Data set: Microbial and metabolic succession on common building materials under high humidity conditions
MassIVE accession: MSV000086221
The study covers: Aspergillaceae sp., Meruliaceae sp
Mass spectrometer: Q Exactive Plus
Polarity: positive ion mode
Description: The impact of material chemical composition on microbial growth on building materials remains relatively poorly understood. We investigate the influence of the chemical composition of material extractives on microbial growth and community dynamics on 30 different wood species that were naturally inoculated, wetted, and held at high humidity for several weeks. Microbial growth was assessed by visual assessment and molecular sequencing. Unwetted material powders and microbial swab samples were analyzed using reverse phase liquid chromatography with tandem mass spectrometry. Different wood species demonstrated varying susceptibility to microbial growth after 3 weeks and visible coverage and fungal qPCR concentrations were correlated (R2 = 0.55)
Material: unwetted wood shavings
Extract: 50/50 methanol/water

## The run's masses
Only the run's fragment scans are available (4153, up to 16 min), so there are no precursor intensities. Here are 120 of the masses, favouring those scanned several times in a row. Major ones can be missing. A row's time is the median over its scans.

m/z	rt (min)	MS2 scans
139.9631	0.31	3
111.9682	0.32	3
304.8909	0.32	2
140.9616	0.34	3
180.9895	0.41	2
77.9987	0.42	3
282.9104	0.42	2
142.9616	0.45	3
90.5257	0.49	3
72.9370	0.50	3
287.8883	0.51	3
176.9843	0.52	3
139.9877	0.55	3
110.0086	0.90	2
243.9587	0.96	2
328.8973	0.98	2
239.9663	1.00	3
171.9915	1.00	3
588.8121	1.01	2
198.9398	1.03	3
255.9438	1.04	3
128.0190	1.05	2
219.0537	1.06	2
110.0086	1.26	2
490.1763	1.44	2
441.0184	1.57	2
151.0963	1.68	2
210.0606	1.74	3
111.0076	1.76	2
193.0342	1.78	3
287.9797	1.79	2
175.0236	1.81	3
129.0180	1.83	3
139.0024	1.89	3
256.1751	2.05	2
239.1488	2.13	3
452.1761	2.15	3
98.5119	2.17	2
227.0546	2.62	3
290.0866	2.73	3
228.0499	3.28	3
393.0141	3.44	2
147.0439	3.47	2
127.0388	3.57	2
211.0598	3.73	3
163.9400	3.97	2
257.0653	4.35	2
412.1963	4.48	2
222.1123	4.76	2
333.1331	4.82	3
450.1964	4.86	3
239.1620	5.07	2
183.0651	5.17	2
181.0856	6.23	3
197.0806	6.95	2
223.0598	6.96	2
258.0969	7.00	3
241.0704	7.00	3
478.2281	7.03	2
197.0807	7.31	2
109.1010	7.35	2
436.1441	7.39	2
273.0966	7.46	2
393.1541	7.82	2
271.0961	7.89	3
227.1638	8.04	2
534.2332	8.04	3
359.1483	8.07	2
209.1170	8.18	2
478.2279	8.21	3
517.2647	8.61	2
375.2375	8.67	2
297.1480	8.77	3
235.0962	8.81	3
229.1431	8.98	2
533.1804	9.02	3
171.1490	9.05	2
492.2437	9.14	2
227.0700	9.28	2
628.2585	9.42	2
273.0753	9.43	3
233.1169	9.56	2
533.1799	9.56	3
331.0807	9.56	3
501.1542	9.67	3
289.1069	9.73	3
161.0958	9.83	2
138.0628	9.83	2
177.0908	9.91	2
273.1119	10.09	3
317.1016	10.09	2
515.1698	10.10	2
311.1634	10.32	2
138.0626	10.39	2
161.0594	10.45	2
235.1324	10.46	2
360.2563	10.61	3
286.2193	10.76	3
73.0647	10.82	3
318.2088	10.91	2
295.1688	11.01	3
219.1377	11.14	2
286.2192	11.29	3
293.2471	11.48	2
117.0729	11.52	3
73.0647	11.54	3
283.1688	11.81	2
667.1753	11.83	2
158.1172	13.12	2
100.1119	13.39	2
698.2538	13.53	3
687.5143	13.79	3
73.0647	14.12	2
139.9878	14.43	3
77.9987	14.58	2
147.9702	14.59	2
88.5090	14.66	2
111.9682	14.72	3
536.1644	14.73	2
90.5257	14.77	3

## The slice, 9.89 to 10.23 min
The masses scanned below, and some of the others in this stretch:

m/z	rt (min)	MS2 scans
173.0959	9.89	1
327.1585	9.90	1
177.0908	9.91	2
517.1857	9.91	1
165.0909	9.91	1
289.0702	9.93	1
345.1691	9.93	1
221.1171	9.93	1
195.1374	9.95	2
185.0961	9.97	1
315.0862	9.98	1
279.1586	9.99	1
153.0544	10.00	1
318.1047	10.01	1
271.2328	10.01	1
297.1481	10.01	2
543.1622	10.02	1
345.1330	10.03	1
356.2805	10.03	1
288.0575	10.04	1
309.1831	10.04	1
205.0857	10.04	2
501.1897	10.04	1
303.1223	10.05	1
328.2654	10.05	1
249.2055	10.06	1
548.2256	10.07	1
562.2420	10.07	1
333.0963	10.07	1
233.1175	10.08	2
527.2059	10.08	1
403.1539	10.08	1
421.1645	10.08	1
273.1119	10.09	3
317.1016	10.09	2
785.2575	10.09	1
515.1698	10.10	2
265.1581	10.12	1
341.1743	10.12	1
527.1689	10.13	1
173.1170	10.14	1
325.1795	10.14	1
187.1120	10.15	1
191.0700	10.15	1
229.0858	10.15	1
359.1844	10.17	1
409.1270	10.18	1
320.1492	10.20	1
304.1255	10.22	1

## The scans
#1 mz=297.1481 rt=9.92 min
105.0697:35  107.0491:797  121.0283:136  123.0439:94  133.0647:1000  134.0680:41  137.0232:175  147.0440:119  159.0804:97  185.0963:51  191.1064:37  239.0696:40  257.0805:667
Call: Ion C19H21O3+, likely [M+H]+ of C19H20O3; structure open.
Peaks: 107.0491 = C7H7O+ (C12H14O2 lost); 121.0283 = C7H5O2+ (C12H16O lost); 123.0439 = C7H7O2+ (C12H14O lost); 133.0647 = C9H9O+ (C10H12O2 lost); 137.0232 = C7H5O3+ (C12H16 lost); 147.0440 = C9H7O2+ (C10H14O lost); 159.0804 = C11H11O+ (C8H10O2 lost); 185.0963 = C13H13O+ (C6H8O2 lost); 239.0696 = C15H11O3+ (C4H10 lost)

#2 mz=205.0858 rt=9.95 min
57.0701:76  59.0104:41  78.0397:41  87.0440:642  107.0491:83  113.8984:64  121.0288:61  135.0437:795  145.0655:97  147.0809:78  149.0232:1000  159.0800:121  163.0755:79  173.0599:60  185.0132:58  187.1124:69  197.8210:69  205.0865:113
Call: Ion formula C12H13O3+; adduct and structure open.
Peaks: 57.0701 = C4H9+ (C8H4O3 lost); 87.0440 = C4H7O2+ (C8H6O lost); 107.0491 = C7H7O+ (C5H6O2 lost); 121.0288 = C7H5O2+ (C5H8O lost); 135.0437 = C8H7O2+ (C4H6O lost); 145.0655 = C10H9O+ (C2H4O2 lost); 147.0809 = C10H11O+ (C2H2O2 lost); 149.0232 = C8H5O3+ (C4H8 lost); 159.0800 = C11H11O+ (CH2O2 lost); 163.0755 = C10H11O2+ (C2H2O lost); 173.0599 = C11H9O2+ (CH4O lost); 205.0865 = C12H13O3+ (precursor)

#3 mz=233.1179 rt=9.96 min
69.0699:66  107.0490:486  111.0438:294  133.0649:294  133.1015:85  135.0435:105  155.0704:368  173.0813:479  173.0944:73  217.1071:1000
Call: Best ion formula, uncertain: C14H17O3+. This scan alone may not settle the call.
Candidates, with the chance of each: CC=CCCC1Cc2cccc(O)c2C(=O)O1 as [M+H]+ (in silico): 0.09; 8-hydroxy-3-(4-hydroxypentyl)-3,4-dihydroisochromen-1-one, CC(O)CCCC1Cc2cccc(O)c2C(=O)O1 as [M+H-H2O]+: 0.03; other: 0.88
Peaks: 69.0699 = C5H9+ (C9H8O3 lost); 107.0490 = C7H7O+ (C7H10O2 lost); 111.0438 = C6H7O2+ (C8H10O lost); 133.0649 = C9H9O+ (C5H8O2 lost); 133.1015 = C10H13+ (C4H4O3 lost); 135.0435 = C8H7O2+ (C6H10O lost); 155.0704 = C8H11O3+ (C6H6 lost)

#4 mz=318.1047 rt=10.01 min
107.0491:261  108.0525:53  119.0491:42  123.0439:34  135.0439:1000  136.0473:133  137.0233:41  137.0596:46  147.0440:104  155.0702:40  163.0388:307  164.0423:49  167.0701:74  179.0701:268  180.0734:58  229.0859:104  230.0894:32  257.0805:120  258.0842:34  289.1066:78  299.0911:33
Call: Ion C17H17O6+, likely [M+H]+ of C17H16O6; structure open. What was isolated is the M+1 isotope of that ion.

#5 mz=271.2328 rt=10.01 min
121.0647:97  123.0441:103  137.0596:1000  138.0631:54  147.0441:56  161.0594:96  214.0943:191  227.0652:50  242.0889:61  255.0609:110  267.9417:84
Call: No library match. No confident formula.

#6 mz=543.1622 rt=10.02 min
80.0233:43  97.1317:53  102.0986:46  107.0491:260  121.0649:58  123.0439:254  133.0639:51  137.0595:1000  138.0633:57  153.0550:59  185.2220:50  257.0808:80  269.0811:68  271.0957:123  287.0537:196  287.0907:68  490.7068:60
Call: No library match. Candidate ion formulas, none certain: C29H28NaO9+ 0.32; C31H27O9+ 0.11. Low-mass fragments fit 153.0550 C8H9O3+, 123.0439 C7H7O2+, 121.0649 C8H9O+, 107.0491 C7H7O+.

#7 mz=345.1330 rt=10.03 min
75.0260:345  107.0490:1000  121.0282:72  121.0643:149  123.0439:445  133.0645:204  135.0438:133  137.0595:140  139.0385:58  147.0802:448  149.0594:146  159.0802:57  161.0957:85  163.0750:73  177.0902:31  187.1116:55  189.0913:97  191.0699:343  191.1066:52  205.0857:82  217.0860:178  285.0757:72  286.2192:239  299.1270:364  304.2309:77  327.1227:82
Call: Ion formula C19H21O6+; adduct and structure open.
Peaks: 107.0490 = C7H7O+; 121.0282 = C7H5O2+; 121.0643 = C8H9O+; 123.0439 = C7H7O2+; 133.0645 = C9H9O+; 135.0438 = C8H7O2+; 137.0595 = C8H9O2+; 139.0385 = C7H7O3+; 147.0802 = C10H11O+ (C9H10O5 lost); 149.0594 = C9H9O2+ (C10H12O4 lost); 159.0802 = C11H11O+ (C8H10O5 lost); 161.0957 = C11H13O+ (C8H8O5 lost); 163.0750 = C10H11O2+ (C9H10O4 lost); 187.1116 = C13H15O+ (C6H6O5 lost); 189.0913 = C12H13O2+ (C7H8O4 lost); 191.0699 = C11H11O3+ (C8H10O3 lost); 191.1066 = C12H15O2+ (C7H6O4 lost); 205.0857 = C12H13O3+ (C7H8O3 lost); 217.0860 = C13H13O3+ (C6H8O3 lost); 285.0757 = C16H13O5+ (C3H8O lost); 299.1270 = C18H19O4+ (CH2O2 lost); 327.1227 = C19H19O5+ (H2O lost)

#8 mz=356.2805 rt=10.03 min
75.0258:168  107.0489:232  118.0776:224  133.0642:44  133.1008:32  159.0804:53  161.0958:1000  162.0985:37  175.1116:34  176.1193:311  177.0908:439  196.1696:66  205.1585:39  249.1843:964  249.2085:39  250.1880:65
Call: [M+NH4]+ of C20H34O4; best candidate, uncertain: 1,4-bis(2-tert-butylperoxypropan-2-yl)benzene, CC(C)(C)OOC(C)(C)c1ccc(C(C)(C)OOC(C)(C)C)cc1.
Candidates for C20H34O4 [M+NH4]+, with the chance of each: 1,4-bis(2-tert-butylperoxypropan-2-yl)benzene, CC(C)(C)OOC(C)(C)c1ccc(C(C)(C)OOC(C)(C)C)cc1: 0.56; other: 0.44
Peaks: 107.0489 = C7H7O+; 118.0776 = C9H10+•; 133.0642 = C9H9O+; 159.0804 = C11H11O+; 161.0958 = C11H13O+; 176.1193 = C12H16O+•; 177.0908 = C11H13O2+; 196.1696 = C12H22NO+ (C8H16O3 lost)

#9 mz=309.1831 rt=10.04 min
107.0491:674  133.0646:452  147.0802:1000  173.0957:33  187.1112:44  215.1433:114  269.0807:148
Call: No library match. Candidate ion formulas, none certain: C21H25O2+ 0.42; C14H30O5P+ 0.15. Low-mass fragments fit 107.0491 C7H7O+.

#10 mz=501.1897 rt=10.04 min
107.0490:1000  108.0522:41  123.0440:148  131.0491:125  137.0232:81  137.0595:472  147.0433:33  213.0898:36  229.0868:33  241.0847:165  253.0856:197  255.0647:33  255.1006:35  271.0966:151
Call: Best ion formula, uncertain: C30H29O7+.
Peaks: 107.0490 = C7H7O+; 123.0440 = C7H7O2+; 131.0491 = C9H7O+; 137.0232 = C7H5O3+; 137.0595 = C8H9O2+; 241.0847 = C15H13O3+; 253.0856 = C16H13O3+; 271.0966 = C16H15O4+

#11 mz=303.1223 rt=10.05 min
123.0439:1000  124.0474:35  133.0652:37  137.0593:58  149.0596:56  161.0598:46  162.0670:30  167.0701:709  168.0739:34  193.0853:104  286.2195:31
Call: Ion C17H19O5+, likely [M+H]+ of C17H18O5; structure open. Class: Isoflavonoids.
Candidates for C17H18O5 [M+H]+, with the chance of each: COc1ccc(C2COc3cc(O)ccc3C2)c(OC)c1O: 0.35; 3-(2-Hydroxy-3,4-dimethoxyphenyl)-7-chromanol, COc1ccc(C2COc3cc(O)ccc3C2)c(O)c1OC: 0.14; Sphaerosin, COc1c(O)ccc(C2COc3cc(O)ccc3C2)c1OC: 0.07; COc1cc(C2COc3cc(O)ccc3C2)cc(O)c1OC: 0.05; COc1cc(OC)c(C2COc3cc(O)ccc3C2)cc1O (in silico): 0.03; other: 0.36
Peaks: 123.0439 = C7H7O2+ (C10H12O3 lost); 137.0593 = C8H9O2+ (C9H10O3 lost); 149.0596 = C9H9O2+ (C8H10O3 lost); 161.0598 = C10H9O2+ (C7H10O3 lost); 167.0701 = C9H11O3+ (C8H8O2 lost); 193.0853 = C11H13O3+ (C6H6O2 lost)

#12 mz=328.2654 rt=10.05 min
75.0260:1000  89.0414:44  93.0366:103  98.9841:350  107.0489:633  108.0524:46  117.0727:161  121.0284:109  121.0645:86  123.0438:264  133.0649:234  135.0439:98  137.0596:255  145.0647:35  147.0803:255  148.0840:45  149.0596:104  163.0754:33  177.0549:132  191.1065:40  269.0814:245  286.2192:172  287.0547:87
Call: Best ion formula, uncertain: C19H38NOS+. This scan alone may not settle the call.
Peaks: 75.0260 = C3H7S+; 89.0414 = C4H9S+; 93.0366 = C3H9OS+; 107.0489 = C7H7O+; 117.0727 = C6H13S+; 121.0645 = C8H9O+; 286.2192 = C16H32NOS+ (C3H6 lost)

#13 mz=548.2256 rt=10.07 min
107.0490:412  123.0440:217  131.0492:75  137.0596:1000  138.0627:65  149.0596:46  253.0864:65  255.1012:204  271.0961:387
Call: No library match. No confident formula. Low-mass fragments fit 123.0440 C7H7O2+, 107.0490 C7H7O+.

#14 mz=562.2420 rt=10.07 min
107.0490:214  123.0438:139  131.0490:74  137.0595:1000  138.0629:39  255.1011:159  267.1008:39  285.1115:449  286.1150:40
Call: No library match. No confident formula. Low-mass fragments fit 123.0438 C7H7O2+, 107.0490 C7H7O+.

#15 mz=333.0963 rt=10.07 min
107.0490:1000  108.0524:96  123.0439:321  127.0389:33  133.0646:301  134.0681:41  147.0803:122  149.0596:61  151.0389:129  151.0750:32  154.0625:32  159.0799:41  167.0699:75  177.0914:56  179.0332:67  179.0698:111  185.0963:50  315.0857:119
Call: Ion C17H17O7+, likely [M+H]+ of C17H16O7; structure open.
Peaks: 107.0490 = C7H7O+; 123.0439 = C7H7O2+; 133.0646 = C9H9O+; 147.0803 = C10H11O+ (C7H6O6 lost); 149.0596 = C9H9O2+ (C8H8O5 lost); 151.0389 = C8H7O3+ (C9H10O4 lost); 159.0799 = C11H11O+ (C6H6O6 lost); 167.0699 = C9H11O3+ (C8H6O4 lost); 177.0914 = C11H13O2+ (C6H4O5 lost); 179.0332 = C9H7O4+ (C8H10O3 lost); 179.0698 = C10H11O3+ (C7H6O4 lost); 185.0963 = C13H13O+ (C4H4O6 lost); 315.0857 = C17H15O6+ (H2O lost)

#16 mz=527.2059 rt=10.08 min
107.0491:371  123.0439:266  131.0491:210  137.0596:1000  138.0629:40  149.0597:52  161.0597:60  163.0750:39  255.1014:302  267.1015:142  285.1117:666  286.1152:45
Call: Ion formula C32H31O7+; adduct and structure open. Class: Isoflavonoids.
Peaks: 107.0491 = C7H7O+; 123.0439 = C7H7O2+; 131.0491 = C9H7O+; 137.0596 = C8H9O2+; 149.0597 = C9H9O2+; 161.0597 = C10H9O2+; 255.1014 = C16H15O3+; 267.1015 = C17H15O3+; 285.1117 = C17H17O4+

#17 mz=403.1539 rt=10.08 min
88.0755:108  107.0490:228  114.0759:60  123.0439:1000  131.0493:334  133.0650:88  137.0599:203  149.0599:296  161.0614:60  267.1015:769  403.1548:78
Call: Best ion formula, uncertain: C25H23O5+.
Peaks: 107.0490 = C7H7O+; 123.0439 = C7H7O2+; 131.0493 = C9H7O+; 133.0650 = C9H9O+; 137.0599 = C8H9O2+; 149.0599 = C9H9O2+; 267.1015 = C17H15O3+ (C8H8O2 lost); 403.1548 = C25H23O5+ (precursor)

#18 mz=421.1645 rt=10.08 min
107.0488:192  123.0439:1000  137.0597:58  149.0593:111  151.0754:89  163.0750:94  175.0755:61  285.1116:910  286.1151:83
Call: Ion C25H25O6+, likely [M+H]+ of C25H24O6; structure open.
Peaks: 107.0488 = C7H7O+; 123.0439 = C7H7O2+; 137.0597 = C8H9O2+; 149.0593 = C9H9O2+; 151.0754 = C9H11O2+; 163.0750 = C10H11O2+; 175.0755 = C11H11O2+; 285.1116 = C17H17O4+ (C8H8O2 lost)

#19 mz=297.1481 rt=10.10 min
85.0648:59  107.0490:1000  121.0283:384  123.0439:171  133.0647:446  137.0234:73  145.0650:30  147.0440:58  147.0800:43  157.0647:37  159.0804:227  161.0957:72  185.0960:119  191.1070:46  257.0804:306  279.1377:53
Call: Ion C19H21O3+, likely [M+H]+ of C19H20O3; structure open.
Peaks: 85.0648 = C5H9O+; 107.0490 = C7H7O+ (C12H14O2 lost); 121.0283 = C7H5O2+ (C12H16O lost); 123.0439 = C7H7O2+ (C12H14O lost); 133.0647 = C9H9O+ (C10H12O2 lost); 137.0234 = C7H5O3+ (C12H16 lost); 147.0440 = C9H7O2+ (C10H14O lost); 147.0800 = C10H11O+ (C9H10O2 lost); 159.0804 = C11H11O+ (C8H10O2 lost); 161.0957 = C11H13O+ (C8H8O2 lost); 185.0960 = C13H13O+ (C6H8O2 lost); 191.1070 = C12H15O2+ (C7H6O lost); 279.1377 = C19H19O2+ (H2O lost)

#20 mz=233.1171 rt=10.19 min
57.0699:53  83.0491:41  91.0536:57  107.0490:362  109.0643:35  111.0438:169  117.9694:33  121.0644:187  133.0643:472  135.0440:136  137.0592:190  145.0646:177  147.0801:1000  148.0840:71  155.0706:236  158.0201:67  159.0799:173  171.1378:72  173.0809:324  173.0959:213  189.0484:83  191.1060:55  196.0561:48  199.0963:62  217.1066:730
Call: Ion formula C14H17O3+; adduct and structure open.
Peaks: 57.0699 = C4H9+ (C10H8O3 lost); 83.0491 = C5H7O+ (C9H10O2 lost); 91.0536 = C7H7+ (C7H10O3 lost); 107.0490 = C7H7O+ (C7H10O2 lost); 111.0438 = C6H7O2+ (C8H10O lost); 121.0644 = C8H9O+ (C6H8O2 lost); 133.0643 = C9H9O+ (C5H8O2 lost); 135.0440 = C8H7O2+ (C6H10O lost); 137.0592 = C8H9O2+ (C6H8O lost); 145.0646 = C10H9O+ (C4H8O2 lost); 147.0801 = C10H11O+ (C4H6O2 lost); 155.0706 = C8H11O3+ (C6H6 lost); 159.0799 = C11H11O+ (C3H6O2 lost); 173.0959 = C12H13O+ (C2H4O2 lost); 191.1060 = C12H15O2+ (C2H2O lost)

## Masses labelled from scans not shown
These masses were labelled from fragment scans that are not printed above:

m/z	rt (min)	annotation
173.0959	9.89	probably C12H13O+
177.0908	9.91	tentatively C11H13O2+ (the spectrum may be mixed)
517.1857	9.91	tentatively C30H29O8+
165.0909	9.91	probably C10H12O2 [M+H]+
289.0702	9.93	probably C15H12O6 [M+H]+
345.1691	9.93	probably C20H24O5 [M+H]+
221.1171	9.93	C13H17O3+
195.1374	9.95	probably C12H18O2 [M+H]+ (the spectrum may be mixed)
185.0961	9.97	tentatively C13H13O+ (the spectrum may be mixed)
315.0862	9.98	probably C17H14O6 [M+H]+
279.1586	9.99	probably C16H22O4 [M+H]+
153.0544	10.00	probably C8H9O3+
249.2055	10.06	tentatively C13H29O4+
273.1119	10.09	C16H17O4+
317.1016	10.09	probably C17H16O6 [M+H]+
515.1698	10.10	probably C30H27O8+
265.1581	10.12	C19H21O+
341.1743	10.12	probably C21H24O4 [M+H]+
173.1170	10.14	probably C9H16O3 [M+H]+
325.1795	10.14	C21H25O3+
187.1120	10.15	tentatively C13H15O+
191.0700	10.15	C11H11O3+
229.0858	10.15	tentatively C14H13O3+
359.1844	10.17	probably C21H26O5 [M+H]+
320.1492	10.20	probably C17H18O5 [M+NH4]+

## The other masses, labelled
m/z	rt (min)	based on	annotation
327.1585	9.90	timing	probably [M+H-H2O]+ of the molecule that gives 345.1691 (C20H24O5)
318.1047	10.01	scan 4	perhaps an isotope peak of C17H17O6+
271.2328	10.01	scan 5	unknown
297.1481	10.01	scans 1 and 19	probably C19H20O3 [M+H]+
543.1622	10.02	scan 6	unknown
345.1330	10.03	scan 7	C19H21O6+
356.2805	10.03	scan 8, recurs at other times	tentatively 1,4-bis(2-tert-butylperoxypropan-2-yl)benzene, C20H34O4 [M+NH4]+, usually a lab contaminant (perhaps background, or a peak's tail)
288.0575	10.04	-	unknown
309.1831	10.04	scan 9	unknown
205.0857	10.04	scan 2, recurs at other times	C12H13O3+ (perhaps background, or a peak's tail)
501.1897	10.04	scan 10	tentatively C30H29O7+
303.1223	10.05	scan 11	probably C17H18O5 [M+H]+
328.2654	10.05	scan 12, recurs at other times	tentatively C19H38NOS+ (perhaps background, or a peak's tail)
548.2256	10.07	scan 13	unknown
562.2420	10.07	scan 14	unknown
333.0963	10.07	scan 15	probably C17H16O7 [M+H]+
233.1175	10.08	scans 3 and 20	tentatively C14H17O3+
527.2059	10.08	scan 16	C32H31O7+
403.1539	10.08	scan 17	tentatively C25H23O5+
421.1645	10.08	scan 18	probably C25H24O6 [M+H]+
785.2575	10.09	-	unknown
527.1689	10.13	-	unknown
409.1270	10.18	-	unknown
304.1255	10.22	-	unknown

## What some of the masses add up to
- At 9.93 min, 2 masses probably come from one molecule, C20H24O5: 345.1691 [M+H]+ and 327.1585 [M+H-H2O]+.